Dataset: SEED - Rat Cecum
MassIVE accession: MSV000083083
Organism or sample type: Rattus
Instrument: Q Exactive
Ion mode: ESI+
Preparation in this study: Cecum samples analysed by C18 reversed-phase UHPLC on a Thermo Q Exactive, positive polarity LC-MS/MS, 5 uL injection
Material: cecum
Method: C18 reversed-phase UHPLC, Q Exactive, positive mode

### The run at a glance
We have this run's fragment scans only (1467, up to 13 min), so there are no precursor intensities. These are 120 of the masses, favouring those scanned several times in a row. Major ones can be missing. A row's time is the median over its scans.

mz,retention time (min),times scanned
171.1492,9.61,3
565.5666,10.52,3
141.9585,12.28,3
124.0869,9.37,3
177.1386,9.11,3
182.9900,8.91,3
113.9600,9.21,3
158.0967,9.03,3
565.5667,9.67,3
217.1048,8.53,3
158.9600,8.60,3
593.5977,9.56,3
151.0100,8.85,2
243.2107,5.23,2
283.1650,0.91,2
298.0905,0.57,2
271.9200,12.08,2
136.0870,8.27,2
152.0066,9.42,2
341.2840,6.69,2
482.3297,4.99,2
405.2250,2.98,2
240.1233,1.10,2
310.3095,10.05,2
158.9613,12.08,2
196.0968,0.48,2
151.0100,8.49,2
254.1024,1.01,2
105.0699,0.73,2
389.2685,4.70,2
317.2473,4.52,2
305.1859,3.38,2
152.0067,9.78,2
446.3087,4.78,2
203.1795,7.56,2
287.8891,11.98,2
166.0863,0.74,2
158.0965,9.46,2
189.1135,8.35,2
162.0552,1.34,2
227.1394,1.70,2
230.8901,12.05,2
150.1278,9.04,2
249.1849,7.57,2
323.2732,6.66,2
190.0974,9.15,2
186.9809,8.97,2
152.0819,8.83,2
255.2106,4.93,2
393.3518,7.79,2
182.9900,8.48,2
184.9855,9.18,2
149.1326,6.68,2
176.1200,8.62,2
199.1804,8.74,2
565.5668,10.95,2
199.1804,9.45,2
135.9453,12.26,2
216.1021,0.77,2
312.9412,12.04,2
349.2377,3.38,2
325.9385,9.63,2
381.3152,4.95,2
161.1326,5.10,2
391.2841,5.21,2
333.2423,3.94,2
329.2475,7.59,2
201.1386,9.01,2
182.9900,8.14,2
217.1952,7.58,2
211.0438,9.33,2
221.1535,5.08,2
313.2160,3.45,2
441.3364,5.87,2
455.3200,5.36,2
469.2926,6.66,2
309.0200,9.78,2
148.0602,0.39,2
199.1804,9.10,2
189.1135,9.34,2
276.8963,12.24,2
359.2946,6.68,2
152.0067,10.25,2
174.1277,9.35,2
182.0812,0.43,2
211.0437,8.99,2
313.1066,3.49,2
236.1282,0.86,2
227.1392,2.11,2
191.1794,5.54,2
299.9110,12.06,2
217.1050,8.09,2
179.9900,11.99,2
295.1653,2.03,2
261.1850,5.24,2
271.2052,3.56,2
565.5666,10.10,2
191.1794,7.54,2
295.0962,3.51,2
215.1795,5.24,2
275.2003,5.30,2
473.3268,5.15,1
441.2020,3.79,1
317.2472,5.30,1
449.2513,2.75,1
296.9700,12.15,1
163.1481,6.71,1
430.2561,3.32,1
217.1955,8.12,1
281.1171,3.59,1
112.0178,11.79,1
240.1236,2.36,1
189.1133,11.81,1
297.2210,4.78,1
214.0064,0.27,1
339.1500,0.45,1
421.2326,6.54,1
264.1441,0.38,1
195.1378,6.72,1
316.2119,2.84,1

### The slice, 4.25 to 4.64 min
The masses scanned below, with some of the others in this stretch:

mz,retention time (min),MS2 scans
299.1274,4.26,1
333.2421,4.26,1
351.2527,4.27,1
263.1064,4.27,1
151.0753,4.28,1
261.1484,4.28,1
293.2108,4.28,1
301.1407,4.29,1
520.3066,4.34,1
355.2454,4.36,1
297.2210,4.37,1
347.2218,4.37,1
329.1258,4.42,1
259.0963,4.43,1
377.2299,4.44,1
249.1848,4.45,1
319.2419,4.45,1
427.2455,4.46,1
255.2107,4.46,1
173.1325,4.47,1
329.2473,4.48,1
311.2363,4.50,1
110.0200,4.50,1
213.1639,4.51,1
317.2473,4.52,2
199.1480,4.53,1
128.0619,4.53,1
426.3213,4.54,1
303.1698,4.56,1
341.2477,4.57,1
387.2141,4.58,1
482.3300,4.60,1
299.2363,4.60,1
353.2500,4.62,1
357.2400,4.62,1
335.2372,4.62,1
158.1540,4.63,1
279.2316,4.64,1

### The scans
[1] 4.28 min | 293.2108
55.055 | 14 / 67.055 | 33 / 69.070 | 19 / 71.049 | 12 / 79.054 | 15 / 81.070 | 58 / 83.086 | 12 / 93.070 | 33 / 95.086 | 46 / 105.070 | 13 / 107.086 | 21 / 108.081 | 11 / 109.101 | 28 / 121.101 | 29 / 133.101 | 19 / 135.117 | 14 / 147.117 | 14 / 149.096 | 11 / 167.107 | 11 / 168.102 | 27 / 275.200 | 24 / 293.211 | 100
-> Composition C18H29O3+; not identified further. (p = 1.00).
Peak formulas, by exact mass: 293.211 precursor; 275.200 C18H27O2+ (H2O lost); 167.107 C10H15O2+; 149.096 C10H13O+; 147.117 C11H15+; 135.117 C10H15+; 133.101 C10H13+; 121.101 C9H13+; 109.101 C8H13+; 107.086 C8H11+; 105.070 C8H9+; 95.086 C7H11+; 93.070 C7H9+; 83.086 C6H11+; 81.070 C6H9+; 79.054 C6H7+; 71.049 C4H7O+; 69.070 C5H9+; 67.055 C5H7+; 55.055 C4H7+

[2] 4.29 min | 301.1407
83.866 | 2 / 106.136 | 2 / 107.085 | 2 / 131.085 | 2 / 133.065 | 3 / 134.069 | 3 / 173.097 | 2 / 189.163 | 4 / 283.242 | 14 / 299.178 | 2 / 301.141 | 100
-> Tentative composition C16H22NaO4+. A better scan would help confirm this.

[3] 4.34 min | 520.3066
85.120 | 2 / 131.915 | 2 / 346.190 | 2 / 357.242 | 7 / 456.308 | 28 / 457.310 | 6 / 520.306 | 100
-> Tentative composition C27H47NNaO5S+. (p = 0.69).
Peak formulas, by exact mass: 520.306 precursor; 456.308 C26H43NNaO4+ (CH4OS lost)
Possible structures for C27H47NO5S [M+Na]+ (probability): 0.14 CC(CCC(=O)NCCS(C)=O)C1CCC2C3C(O)CC4CC(O)CCC4(C)C3CC(O)C12C; 0.86 none of these

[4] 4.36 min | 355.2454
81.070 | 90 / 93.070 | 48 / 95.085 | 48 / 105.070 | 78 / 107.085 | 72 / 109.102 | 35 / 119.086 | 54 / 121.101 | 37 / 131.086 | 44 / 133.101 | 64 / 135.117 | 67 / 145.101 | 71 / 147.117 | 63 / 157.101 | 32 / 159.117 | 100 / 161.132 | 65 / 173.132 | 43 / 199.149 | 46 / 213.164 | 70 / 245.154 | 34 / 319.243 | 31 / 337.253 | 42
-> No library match. Ranked ion formulas (unconfirmed): C18H36NaO5+, score 0.11. By mass alone: 173.132 C13H17+, 161.132 C12H17+, 159.117 C12H15+, 157.101 C12H13+, 147.117 C11H15+, 145.101 C11H13+, 135.117 C10H15+, 133.101 C10H13+, 131.086 C10H11+, 121.101 C9H13+, 119.086 C9H11+, 109.102 C8H13+, 107.085 C8H11+, 105.070 C8H9+, 95.085 C7H11+, 93.070 C7H9+, 81.070 C6H9+.

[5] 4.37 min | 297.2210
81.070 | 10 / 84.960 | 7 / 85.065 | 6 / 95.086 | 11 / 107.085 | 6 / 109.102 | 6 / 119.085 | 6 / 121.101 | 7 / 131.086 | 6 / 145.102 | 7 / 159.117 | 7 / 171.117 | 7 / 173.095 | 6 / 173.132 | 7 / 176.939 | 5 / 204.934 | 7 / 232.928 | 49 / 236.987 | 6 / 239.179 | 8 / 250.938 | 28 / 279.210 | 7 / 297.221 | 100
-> Composition C21H29O+; not identified further. (p = 0.94).
Peak formulas, by exact mass: 297.221 precursor; 239.179 C18H23+ (C3H6O lost); 173.132 C13H17+; 173.095 C12H13O+; 171.117 C13H15+; 159.117 C12H15+; 145.102 C11H13+; 131.086 C10H11+; 121.101 C9H13+; 119.085 C9H11+; 109.102 C8H13+; 107.085 C8H11+; 95.086 C7H11+; 85.065 C5H9O+; 81.070 C6H9+
Possible structures (probability): 0.14 16-Dehydropregnenolone, CC(=O)C1=CCC2C3CC=C4CC(O)CCC4(C)C3CCC12C as [M+H-H2O]+; 0.10 CC(=O)C1=CCC2C3=CC=C4CCCCC4(C)C3CCC12C as [M+H]+; 0.04 CC(O)C1CCC2C3C(=O)C=C4CC(O)CCC4(C)C3CCC12C as [M+H-2H2O]+; 0.03 CC=C1C(=O)CC2C3CC=C4CC(O)CCC4(C)C3CCC12C as [M+H-H2O]+; 0.69 none of these

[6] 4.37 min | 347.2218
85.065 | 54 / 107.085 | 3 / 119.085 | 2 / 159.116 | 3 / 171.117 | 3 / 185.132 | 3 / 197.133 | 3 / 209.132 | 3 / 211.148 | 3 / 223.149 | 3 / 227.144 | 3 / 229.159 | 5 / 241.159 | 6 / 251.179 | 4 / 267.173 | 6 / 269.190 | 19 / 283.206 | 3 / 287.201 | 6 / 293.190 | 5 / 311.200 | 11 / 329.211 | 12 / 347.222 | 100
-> Composition C21H31O4+; not identified further. (p = 1.00). Likely class: Steroids and steroid derivatives.
Peak formulas, by exact mass: 347.222 precursor; 329.211 C21H29O3+ (H2O lost); 311.200 C21H27O2+ (2 H2O lost); 293.190 C21H25O+ (3 H2O lost); 287.201 C19H27O2+ (C2H4O2 lost); 283.206 C20H27O+ (CH2O2 + H2O lost); 269.190 C19H25O+ (C2H6O3 lost); 251.179 C19H23+; 241.159 C17H21O+; 229.159 C16H21O+; 227.144 C16H19O+; 211.148 C16H19+; 197.133 C15H17+; 185.132 C14H17+; 171.117 C13H15+; 159.116 C12H15+; 119.085 C9H11+; 107.085 C8H11+; 85.065 C5H9O+

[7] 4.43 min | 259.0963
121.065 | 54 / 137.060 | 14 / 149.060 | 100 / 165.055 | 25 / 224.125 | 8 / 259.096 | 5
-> Composition C15H15O4+; not identified further. (p = 1.00). Likely class: Stilbenes.
Peak formulas, by exact mass: 259.096 precursor; 165.055 C9H9O3+ (C6H6O lost); 149.060 C9H9O2+; 137.060 C8H9O2+; 121.065 C8H9O+

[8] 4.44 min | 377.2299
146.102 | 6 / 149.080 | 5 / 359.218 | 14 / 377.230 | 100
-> Likely formula C20H34O5 ([M+Na]+, ion C20H34NaO5+). A better scan would help confirm this. (p = 0.70).
Peak formulas, by exact mass: 377.230 precursor; 359.218 C20H32NaO4+ (H2O lost); 149.080 C6H13O4+
Possible structures for C20H34O5 [M+Na]+ (probability): 0.31 alprostadil, CCCCCC(O)C=CC1C(O)CC(=O)C1CCCCCCC(=O)O; 0.69 none of these

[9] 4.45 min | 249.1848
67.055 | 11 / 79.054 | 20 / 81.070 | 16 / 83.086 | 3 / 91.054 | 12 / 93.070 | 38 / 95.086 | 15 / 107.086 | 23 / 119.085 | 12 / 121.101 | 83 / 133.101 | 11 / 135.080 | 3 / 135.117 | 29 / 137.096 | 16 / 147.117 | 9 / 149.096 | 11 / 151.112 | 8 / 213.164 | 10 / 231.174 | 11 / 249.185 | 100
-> Composition C16H25O2+; not identified further. (p = 1.00).
Peak formulas, by exact mass: 249.185 precursor; 231.174 C16H23O+ (H2O lost); 213.164 C16H21+ (2 H2O lost); 151.112 C10H15O+ (C6H10O lost); 149.096 C10H13O+; 147.117 C11H15+; 137.096 C9H13O+; 135.117 C10H15+; 135.080 C9H11O+; 133.101 C10H13+; 121.101 C9H13+; 119.085 C9H11+; 107.086 C8H11+; 95.086 C7H11+; 93.070 C7H9+; 91.054 C7H7+; 83.086 C6H11+; 81.070 C6H9+; 79.054 C6H7+; 67.055 C5H7+

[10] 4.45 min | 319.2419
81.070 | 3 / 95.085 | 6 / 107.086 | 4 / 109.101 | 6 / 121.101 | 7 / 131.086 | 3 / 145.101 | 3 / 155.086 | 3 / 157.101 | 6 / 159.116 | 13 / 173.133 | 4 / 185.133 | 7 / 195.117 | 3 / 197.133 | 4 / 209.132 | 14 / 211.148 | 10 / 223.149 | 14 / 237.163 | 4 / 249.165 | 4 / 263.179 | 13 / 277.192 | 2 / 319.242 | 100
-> Tentative composition C24H31+. A better scan would help confirm this. (p = 0.69).
Peak formulas, by exact mass: 319.242 precursor; 263.179 C20H23+ (C4H8 lost); 249.165 C19H21+ (C5H10 lost); 237.163 C18H21+ (C6H10 lost); 223.149 C17H19+ (C7H12 lost); 211.148 C16H19+; 209.132 C16H17+; 197.133 C15H17+; 195.117 C15H15+; 185.133 C14H17+; 173.133 C13H17+; 159.116 C12H15+; 157.101 C12H13+; 155.086 C12H11+; 145.101 C11H13+; 131.086 C10H11+; 121.101 C9H13+; 109.101 C8H13+; 107.086 C8H11+; 95.085 C7H11+; 81.070 C6H9+

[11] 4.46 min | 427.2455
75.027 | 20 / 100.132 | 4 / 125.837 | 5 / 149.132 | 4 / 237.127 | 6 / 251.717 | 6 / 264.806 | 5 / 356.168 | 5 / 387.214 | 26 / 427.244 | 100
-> Tentative composition C24H36NaO5+. A better scan would help confirm this.

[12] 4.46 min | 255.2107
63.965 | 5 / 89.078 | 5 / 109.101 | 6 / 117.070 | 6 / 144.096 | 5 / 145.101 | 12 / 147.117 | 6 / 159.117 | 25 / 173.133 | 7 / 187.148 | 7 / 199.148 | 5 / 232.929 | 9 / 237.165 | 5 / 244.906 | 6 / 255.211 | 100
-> Tentative composition C19H27+. (p = 0.86).
Peak formulas, by exact mass: 255.211 precursor; 199.148 C15H19+ (C4H8 lost); 187.148 C14H19+ (C5H8 lost); 173.133 C13H17+ (C6H10 lost); 159.117 C12H15+ (C7H12 lost); 147.117 C11H15+; 145.101 C11H13+; 117.070 C9H9+; 109.101 C8H13+

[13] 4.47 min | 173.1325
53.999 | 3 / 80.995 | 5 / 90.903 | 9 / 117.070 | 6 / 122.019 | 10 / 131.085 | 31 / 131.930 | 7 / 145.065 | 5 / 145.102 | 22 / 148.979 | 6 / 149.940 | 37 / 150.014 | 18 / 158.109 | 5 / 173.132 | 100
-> Composition C13H17+; not identified further.

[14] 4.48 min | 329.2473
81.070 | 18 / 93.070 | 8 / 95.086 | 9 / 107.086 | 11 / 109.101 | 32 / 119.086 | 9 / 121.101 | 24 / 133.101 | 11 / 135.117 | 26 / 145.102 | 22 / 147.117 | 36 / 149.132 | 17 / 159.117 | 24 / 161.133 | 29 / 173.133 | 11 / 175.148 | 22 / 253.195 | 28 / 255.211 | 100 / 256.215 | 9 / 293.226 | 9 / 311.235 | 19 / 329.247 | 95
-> Composition C22H33O2+; not identified further. (p = 1.00). Likely class: Steroids and steroid derivatives.
Peak formulas, by exact mass: 329.247 precursor; 293.226 C22H29+ (2 H2O lost); 255.211 C19H27+ (C3H6O2 lost); 253.195 C19H25+ (C3H8O2 lost); 175.148 C13H19+; 173.133 C13H17+; 161.133 C12H17+; 159.117 C12H15+; 149.132 C11H17+; 147.117 C11H15+; 145.102 C11H13+; 135.117 C10H15+; 133.101 C10H13+; 121.101 C9H13+; 119.086 C9H11+; 109.101 C8H13+; 107.086 C8H11+; 95.086 C7H11+; 93.070 C7H9+; 81.070 C6H9+

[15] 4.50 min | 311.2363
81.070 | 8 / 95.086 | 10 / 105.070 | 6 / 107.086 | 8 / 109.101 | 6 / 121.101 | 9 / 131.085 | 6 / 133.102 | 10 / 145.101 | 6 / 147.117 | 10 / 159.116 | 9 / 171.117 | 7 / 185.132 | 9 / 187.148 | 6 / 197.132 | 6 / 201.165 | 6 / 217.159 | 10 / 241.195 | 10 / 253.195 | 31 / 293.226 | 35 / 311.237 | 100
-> Composition C22H31O+; not identified further. (p = 0.99).
Peak formulas, by exact mass: 311.237 precursor; 293.226 C22H29+ (H2O lost); 253.195 C19H25+ (C3H6O lost); 241.195 C18H25+ (C4H6O lost); 217.159 C15H21O+ (C7H10 lost); 201.165 C15H21+; 197.132 C15H17+; 187.148 C14H19+; 185.132 C14H17+; 171.117 C13H15+; 159.116 C12H15+; 147.117 C11H15+; 145.101 C11H13+; 133.102 C10H13+; 131.085 C10H11+; 121.101 C9H13+; 109.101 C8H13+; 107.086 C8H11+; 105.070 C8H9+; 95.086 C7H11+; 81.070 C6H9+

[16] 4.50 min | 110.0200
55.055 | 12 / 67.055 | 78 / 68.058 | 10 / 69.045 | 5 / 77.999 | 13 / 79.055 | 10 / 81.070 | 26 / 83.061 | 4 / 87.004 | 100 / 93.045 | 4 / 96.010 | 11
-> Reads as inorganic or metal-containing ion. A better scan would help confirm this. (p = 0.90)

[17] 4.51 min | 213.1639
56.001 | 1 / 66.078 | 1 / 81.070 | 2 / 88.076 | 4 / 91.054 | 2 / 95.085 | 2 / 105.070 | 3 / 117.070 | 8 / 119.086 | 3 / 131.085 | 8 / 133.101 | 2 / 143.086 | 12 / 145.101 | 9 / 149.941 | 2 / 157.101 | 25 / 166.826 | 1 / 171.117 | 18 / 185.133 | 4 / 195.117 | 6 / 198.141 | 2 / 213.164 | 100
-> Composition C16H21+; not identified further. (p = 1.00).
Peak formulas, by exact mass: 213.164 precursor; 185.133 C14H17+ (C2H4 lost); 171.117 C13H15+ (C3H6 lost); 157.101 C12H13+ (C4H8 lost); 145.101 C11H13+ (C5H8 lost); 143.086 C11H11+ (C5H10 lost); 133.101 C10H13+ (C6H8 lost); 131.085 C10H11+ (C6H10 lost); 119.086 C9H11+ (C7H10 lost); 117.070 C9H9+ (C7H12 lost); 105.070 C8H9+; 95.085 C7H11+; 91.054 C7H7+; 81.070 C6H9+

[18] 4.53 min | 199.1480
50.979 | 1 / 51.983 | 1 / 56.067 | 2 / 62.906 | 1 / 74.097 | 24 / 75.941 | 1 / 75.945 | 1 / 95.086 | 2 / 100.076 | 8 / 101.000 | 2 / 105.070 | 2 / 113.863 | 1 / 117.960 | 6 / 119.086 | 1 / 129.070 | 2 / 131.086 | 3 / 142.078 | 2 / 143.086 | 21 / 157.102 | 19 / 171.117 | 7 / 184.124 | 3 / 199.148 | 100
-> Composition C15H19+; not identified further. (p = 1.00).
Peak formulas, by exact mass: 199.148 precursor; 184.124 C14H16+•; 171.117 C13H15+ (C2H4 lost); 157.102 C12H13+ (C3H6 lost); 143.086 C11H11+ (C4H8 lost); 131.086 C10H11+ (C5H8 lost); 129.070 C10H9+ (C5H10 lost); 119.086 C9H11+ (C6H8 lost); 105.070 C8H9+ (C7H10 lost); 95.086 C7H11+

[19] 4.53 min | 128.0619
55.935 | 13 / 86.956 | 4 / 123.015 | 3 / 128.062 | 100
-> Reads as inorganic or metal-containing ion. A better scan would help confirm this. (p = 0.75)

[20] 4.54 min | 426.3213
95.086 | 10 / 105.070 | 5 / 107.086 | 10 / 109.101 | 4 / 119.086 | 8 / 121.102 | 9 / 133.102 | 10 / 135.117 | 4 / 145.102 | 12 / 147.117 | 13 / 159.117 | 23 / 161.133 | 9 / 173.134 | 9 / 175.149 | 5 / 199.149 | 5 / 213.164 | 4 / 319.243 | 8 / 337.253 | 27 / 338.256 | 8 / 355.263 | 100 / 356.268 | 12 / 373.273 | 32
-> [M+NH4]+ of C24H40O5, probably Muricholic acid, CC(CCC(=O)O)C1CCC2C3C(O)C(O)C4CC(O)CCC4(C)C3CCC12C. (p = 0.72).
Peak formulas, by exact mass: 373.273 C24H37O3+ (2 H2O + NH3 lost); 355.263 C24H35O2+; 337.253 C24H33O+; 213.164 C16H21+; 199.149 C15H19+; 175.149 C13H19+; 173.134 C13H17+; 161.133 C12H17+; 159.117 C12H15+; 147.117 C11H15+; 145.102 C11H13+; 135.117 C10H15+; 133.102 C10H13+; 121.102 C9H13+; 119.086 C9H11+; 109.101 C8H13+; 107.086 C8H11+; 105.070 C8H9+; 95.086 C7H11+
Possible structures for C24H40O5 [M+NH4]+ (probability): 0.72 Muricholic acid, CC(CCC(=O)O)C1CCC2C3C(O)C(O)C4CC(O)CCC4(C)C3CCC12C; 0.05 CC(CCC(=O)O)C1CCC2C3C(O)CC4CC(O)CCC4(C)C3C(O)CC12C; 0.23 none of these

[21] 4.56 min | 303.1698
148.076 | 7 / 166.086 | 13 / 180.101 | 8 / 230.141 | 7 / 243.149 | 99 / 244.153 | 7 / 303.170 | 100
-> Tentatively CCC1=C(C)C(=O)NC1=Cc1[nH]c(C)c(CCC(=O)O)c1C or a related isomer (C17H22N2O3, [M+H]+). (p = 0.52).
Peak formulas, by exact mass: 303.170 precursor; 243.149 C15H19N2O+ (C2H4O2 lost); 180.101 C10H14NO2+; 166.086 C9H12NO2+; 148.076 C9H10NO+
Possible structures for C17H22N2O3 [M+H]+ (probability): 0.29 CCC1=C(C)C(=O)NC1=Cc1[nH]c(C)c(CCC(=O)O)c1C; 0.05 CCC1=C(CC)C(=Cc2[nH]cc(CCC(=O)O)c2C)NC1=O; 0.04 CCC1=C(C)C(=O)NC1=Cc1cc(C)c(CCCC(=O)O)[nH]1; 0.62 none of these

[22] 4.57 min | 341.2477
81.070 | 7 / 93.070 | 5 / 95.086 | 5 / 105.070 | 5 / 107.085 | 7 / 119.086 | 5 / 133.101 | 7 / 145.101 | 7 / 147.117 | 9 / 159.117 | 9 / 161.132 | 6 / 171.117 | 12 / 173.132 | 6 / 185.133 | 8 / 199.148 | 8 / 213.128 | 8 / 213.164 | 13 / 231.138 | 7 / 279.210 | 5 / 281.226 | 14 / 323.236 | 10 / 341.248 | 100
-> Likely formula C23H36O4 ([M+H-2H2O]+, ion C23H33O2+). (p = 0.85).
Peak formulas, by exact mass: 341.248 precursor; 323.236 C23H31O+ (H2O lost); 281.226 C21H29+ (C2H4O2 lost); 279.210 C21H27+ (C2H6O2 lost); 231.138 C15H19O2+; 213.164 C16H21+; 213.128 C15H17O+; 199.148 C15H19+; 185.133 C14H17+; 173.132 C13H17+; 171.117 C13H15+; 161.132 C12H17+; 159.117 C12H15+; 147.117 C11H15+; 145.101 C11H13+; 133.101 C10H13+; 119.086 C9H11+; 107.085 C8H11+; 105.070 C8H9+; 95.086 C7H11+; 93.070 C7H9+; 81.070 C6H9+
Possible structures for C23H36O4 [M+H-2H2O]+ (probability): 0.08 CC(CC(=O)O)C1CCC2C3C=CC4CC(O)CCC4(C)C3CC(O)C12C; 0.03 CC(CC(=O)O)C1C=CC2C3C(O)CC4CC(O)CCC4(C)C3CCC12C (in silico); 0.89 none of these

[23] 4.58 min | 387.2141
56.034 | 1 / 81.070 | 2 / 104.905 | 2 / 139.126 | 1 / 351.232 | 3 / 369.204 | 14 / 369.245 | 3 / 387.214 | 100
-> Likely formula C21H32O5 ([M+Na]+, ion C21H32NaO5+). (p = 0.76).
Peak formulas, by exact mass: 387.214 precursor; 369.204 C21H30NaO4+ (H2O lost); 81.070 C6H9+
Possible structures for C21H32O5 [M+Na]+ (probability): 0.15 5beta-dihydrocortisol, CC12CCC(=O)CC1CCC1C2C(O)CC2(C)C1CCC2(O)C(=O)CO; 0.04 CCOCC(C)(C)C(O)C=CC1C=CC(=O)C1CC=CCCCC(=O)O; 0.81 none of these

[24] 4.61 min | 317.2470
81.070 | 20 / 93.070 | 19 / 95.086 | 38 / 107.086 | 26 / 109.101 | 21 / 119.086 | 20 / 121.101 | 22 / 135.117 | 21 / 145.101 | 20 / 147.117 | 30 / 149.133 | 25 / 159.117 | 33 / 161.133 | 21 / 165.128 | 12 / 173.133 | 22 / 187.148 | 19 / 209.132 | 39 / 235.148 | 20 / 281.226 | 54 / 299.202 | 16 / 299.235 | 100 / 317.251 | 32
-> Composition C21H33O2+; not identified further. (p = 1.00).
Peak formulas, by exact mass: 281.226 C21H29+ (2 H2O lost); 187.148 C14H19+; 173.133 C13H17+; 165.128 C11H17O+; 161.133 C12H17+; 159.117 C12H15+; 149.133 C11H17+; 147.117 C11H15+; 145.101 C11H13+; 135.117 C10H15+; 121.101 C9H13+; 119.086 C9H11+; 109.101 C8H13+; 107.086 C8H11+; 95.086 C7H11+; 93.070 C7H9+; 81.070 C6H9+

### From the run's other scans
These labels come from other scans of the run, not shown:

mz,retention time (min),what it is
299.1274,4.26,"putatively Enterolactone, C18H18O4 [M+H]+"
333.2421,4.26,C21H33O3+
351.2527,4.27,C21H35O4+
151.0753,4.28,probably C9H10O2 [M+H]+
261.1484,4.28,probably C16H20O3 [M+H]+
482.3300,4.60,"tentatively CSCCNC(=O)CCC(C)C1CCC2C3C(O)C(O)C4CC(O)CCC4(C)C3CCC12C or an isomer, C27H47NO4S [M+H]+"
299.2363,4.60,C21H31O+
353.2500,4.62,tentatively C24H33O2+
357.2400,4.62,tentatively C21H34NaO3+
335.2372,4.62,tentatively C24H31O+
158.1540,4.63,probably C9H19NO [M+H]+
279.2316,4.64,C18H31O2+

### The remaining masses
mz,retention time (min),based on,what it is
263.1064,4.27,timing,probably [M+H-2H2O]+ of the molecule that gives 299.1274 (putatively Enterolactone)
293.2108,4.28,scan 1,C18H29O3+
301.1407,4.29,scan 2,tentatively C16H22NaO4+
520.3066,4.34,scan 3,tentatively C27H47NNaO5S+
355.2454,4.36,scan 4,not assigned
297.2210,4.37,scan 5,C21H29O+
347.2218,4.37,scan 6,C21H31O4+
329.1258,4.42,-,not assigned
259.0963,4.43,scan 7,C15H15O4+
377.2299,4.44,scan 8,probably C20H34O5 [M+Na]+
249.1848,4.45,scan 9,C16H25O2+
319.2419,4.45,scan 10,tentatively C24H31+
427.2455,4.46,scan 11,tentatively C24H36NaO5+
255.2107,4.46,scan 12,tentatively C19H27+
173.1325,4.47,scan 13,probably C13H17+
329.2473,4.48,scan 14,C22H33O2+
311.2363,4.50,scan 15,C22H31O+
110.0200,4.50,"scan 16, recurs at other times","probably an inorganic or metal-containing ion (perhaps background, or a peak's tail)"
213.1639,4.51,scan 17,C16H21+
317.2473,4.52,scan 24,C21H33O2+
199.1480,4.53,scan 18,C15H19+
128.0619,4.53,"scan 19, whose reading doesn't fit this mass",not assigned
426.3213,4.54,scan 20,"likely Muricholic acid, C24H40O5 [M+NH4]+"
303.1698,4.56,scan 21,"tentatively CCC1=C(C)C(=O)NC1=Cc1[nH]c(C)c(CCC(=O)O)c1C or an isomer, C17H22N2O3 [M+H]+"
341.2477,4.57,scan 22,probably C23H36O4 [M+H-2H2O]+
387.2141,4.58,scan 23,probably C21H32O5 [M+Na]+

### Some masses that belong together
- At 4.26 min, 2 masses probably come from one molecule, putatively Enterolactone (C18H18O4): 299.1274 [M+H]+ and 263.1064 [M+H-2H2O]+.